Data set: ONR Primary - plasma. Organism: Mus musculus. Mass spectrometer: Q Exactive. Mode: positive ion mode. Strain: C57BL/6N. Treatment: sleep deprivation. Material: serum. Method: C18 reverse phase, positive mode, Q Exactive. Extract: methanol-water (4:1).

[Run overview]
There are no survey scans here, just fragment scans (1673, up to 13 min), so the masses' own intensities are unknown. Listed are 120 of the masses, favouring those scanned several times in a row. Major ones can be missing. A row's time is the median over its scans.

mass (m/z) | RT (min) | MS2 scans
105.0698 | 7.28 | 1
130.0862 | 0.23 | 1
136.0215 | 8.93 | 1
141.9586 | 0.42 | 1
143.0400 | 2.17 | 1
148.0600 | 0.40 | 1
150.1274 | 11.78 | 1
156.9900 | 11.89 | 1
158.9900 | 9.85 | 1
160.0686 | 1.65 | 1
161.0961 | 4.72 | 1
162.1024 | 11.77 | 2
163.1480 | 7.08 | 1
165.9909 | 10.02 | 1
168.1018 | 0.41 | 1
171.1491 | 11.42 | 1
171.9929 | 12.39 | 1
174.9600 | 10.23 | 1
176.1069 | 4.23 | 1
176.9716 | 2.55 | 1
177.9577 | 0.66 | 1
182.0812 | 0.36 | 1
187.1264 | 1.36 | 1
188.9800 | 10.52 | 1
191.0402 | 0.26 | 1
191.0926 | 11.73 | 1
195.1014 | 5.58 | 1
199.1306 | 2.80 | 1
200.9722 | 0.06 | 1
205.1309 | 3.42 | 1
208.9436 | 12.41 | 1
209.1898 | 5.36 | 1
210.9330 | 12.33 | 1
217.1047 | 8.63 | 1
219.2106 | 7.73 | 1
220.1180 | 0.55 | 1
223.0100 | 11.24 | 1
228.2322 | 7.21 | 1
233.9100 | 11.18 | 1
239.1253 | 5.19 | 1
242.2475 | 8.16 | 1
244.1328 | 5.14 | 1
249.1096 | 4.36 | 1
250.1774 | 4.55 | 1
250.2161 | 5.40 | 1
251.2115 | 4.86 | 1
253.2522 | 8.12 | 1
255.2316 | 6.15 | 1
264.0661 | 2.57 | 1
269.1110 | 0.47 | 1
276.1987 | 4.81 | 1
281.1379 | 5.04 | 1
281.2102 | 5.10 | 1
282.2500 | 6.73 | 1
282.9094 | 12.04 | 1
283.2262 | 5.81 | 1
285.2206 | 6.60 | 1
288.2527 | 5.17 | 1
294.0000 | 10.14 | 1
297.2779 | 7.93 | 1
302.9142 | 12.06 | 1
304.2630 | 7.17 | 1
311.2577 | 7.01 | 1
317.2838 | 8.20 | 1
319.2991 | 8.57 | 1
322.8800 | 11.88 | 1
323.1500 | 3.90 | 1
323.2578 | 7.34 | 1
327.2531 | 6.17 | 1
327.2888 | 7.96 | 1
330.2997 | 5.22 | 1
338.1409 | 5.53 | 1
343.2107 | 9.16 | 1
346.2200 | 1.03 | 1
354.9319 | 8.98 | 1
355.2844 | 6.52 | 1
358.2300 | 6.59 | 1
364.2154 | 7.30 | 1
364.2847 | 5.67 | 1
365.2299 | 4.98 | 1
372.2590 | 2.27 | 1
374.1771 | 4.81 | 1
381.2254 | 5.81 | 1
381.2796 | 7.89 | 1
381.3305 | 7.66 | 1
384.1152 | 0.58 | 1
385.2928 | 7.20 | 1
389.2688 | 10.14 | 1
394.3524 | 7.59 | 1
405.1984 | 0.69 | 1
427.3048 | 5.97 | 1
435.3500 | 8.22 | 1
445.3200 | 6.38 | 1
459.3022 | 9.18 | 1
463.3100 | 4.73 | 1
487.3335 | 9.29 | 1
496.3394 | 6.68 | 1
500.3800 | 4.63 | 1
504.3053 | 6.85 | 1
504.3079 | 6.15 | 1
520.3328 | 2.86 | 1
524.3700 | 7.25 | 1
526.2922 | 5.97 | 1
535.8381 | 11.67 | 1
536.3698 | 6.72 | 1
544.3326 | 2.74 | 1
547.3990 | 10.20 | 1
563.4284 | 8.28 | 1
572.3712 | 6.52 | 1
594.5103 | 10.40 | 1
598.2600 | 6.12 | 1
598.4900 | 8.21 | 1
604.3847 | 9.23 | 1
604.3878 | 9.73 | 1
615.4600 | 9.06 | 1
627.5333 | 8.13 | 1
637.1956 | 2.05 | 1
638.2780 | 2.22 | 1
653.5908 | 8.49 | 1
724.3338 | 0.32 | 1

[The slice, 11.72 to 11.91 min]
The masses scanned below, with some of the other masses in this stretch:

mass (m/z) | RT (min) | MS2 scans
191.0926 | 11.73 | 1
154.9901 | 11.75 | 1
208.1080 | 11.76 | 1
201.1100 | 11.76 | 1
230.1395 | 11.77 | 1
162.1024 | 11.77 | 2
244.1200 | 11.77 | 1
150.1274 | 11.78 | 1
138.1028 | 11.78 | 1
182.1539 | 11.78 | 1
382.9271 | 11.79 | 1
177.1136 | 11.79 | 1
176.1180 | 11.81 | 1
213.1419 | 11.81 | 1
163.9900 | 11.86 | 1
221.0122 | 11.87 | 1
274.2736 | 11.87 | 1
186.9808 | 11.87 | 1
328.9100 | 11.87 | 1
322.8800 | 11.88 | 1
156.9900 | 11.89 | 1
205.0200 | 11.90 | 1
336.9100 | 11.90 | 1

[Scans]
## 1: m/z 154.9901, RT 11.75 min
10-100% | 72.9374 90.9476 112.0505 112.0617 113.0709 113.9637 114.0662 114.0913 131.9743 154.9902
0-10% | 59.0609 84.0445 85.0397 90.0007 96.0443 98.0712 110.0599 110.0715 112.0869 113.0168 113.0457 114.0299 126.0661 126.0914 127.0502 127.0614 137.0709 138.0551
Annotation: Probably not a sample metabolite as such: iron adduct ion, FeC4H7N2O+. Estimated probability 0.94.

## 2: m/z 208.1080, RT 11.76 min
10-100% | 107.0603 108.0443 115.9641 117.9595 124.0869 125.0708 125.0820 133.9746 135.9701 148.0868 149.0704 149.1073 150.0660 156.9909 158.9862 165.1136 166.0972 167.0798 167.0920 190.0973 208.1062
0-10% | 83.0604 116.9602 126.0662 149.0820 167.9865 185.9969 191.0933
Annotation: Ion formula probably C10H14N3O2+.

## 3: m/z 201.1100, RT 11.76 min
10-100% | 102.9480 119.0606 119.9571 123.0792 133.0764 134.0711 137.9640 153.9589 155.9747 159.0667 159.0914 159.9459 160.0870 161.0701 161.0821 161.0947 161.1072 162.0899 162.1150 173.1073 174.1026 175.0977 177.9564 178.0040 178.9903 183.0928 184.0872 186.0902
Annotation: Fragments with one fitting formula: 134.0711 C7H8N3+, 133.0764 C8H9N2+, 119.0606 C7H7N2+. Formula: undetermined. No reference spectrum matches.

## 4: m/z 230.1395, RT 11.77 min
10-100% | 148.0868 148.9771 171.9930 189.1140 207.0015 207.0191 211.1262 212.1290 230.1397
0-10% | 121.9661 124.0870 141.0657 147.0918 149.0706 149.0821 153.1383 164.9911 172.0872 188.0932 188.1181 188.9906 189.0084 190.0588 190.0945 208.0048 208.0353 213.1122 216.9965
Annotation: Composition C12H16N5+; not identified further. A better scan would help confirm this. Some main peaks are unassigned, so the spectrum may be mixed.

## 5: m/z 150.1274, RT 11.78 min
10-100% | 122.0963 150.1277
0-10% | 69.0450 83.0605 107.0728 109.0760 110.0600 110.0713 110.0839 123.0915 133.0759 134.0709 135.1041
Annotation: Composition C10H16N+; not identified further.

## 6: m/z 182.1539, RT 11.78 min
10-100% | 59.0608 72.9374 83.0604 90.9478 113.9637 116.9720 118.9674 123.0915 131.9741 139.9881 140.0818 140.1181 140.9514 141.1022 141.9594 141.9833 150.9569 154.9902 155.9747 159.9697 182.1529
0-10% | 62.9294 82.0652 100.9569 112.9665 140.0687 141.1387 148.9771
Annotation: Fragments with one fitting formula: 141.1387 C8H17N2+, 140.1181 C7H14N3+, 123.0915 C7H11N2+, 82.0652 C5H8N+. Formula: undetermined. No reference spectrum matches.

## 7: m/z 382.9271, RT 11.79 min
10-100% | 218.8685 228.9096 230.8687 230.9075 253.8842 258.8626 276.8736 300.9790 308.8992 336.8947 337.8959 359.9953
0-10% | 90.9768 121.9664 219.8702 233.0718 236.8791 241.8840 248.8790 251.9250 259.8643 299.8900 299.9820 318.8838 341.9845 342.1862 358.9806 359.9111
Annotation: Likely inorganic or metal-containing ion. Estimated probability 0.80.

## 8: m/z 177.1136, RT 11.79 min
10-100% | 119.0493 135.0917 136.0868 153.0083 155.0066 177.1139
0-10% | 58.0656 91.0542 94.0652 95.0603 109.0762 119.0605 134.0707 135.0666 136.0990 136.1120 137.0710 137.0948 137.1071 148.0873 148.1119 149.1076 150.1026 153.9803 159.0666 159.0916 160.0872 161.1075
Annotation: Ion formula probably C9H13N4+. A better scan would help confirm this. Estimated probability 0.88.
Peaks:
  58.0656: C3H8N+
  91.0542: C7H7+ loss of C2H6N4
  94.0652: C6H8N+ loss of C3H5N3
  95.0603: C5H7N2+ loss of C4H6N2
  109.0762: C6H9N2+ loss of C3H4N2
  119.0605: C7H7N2+ loss of C2H6N2
  134.0707: C7H8N3+ loss of C2H5N
  135.0666: C6H7N4+ loss of C3H6
  135.0917: C8H11N2+ loss of CH2N2
  136.0868: C7H10N3+ loss of C2H3N
  136.0990: C8H12N2+•
  137.0948: C7H11N3+•
  137.1071: C8H13N2+ loss of CN2
  148.0873: C8H10N3+ loss of CH3N
  150.1026: C8H12N3+ loss of HCN
  160.0872: C9H10N3+ loss of NH3
  177.1139: C9H13N4+ (precursor)

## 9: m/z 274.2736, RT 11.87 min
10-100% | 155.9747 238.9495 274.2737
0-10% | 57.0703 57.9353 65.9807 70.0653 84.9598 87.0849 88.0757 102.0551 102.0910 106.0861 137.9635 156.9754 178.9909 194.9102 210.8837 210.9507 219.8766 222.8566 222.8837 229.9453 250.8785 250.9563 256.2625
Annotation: Ion formula probably C16H36NO2+.

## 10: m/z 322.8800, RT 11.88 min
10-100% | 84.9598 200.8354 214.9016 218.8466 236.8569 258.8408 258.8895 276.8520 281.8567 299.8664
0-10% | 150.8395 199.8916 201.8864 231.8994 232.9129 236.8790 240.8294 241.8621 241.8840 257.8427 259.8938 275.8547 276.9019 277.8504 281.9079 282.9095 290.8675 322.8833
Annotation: Likely inorganic or metal-containing ion. Estimated probability 0.80.

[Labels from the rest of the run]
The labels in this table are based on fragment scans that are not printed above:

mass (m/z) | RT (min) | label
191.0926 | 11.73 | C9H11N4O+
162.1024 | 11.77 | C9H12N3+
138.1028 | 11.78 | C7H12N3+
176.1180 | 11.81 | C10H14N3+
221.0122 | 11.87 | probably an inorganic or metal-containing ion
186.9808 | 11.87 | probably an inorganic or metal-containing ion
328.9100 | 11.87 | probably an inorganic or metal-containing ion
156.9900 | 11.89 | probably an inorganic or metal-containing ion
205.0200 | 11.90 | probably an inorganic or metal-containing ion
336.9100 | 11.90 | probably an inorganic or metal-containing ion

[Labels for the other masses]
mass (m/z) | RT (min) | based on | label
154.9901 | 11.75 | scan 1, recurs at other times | probably an iron adduct ion (perhaps background, or a peak's tail)
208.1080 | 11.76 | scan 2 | tentatively C10H14N3O2+
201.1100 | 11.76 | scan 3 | no label
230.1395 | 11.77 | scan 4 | probably C12H16N5+ (the spectrum may be mixed)
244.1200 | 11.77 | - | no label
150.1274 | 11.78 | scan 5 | probably C10H16N+
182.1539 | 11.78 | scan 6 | no label
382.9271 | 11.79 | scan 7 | probably an inorganic or metal-containing ion
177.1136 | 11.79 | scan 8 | tentatively C9H13N4+
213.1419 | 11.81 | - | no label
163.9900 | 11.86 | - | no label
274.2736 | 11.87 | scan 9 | tentatively C16H36NO2+
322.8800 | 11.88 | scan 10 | probably an inorganic or metal-containing ion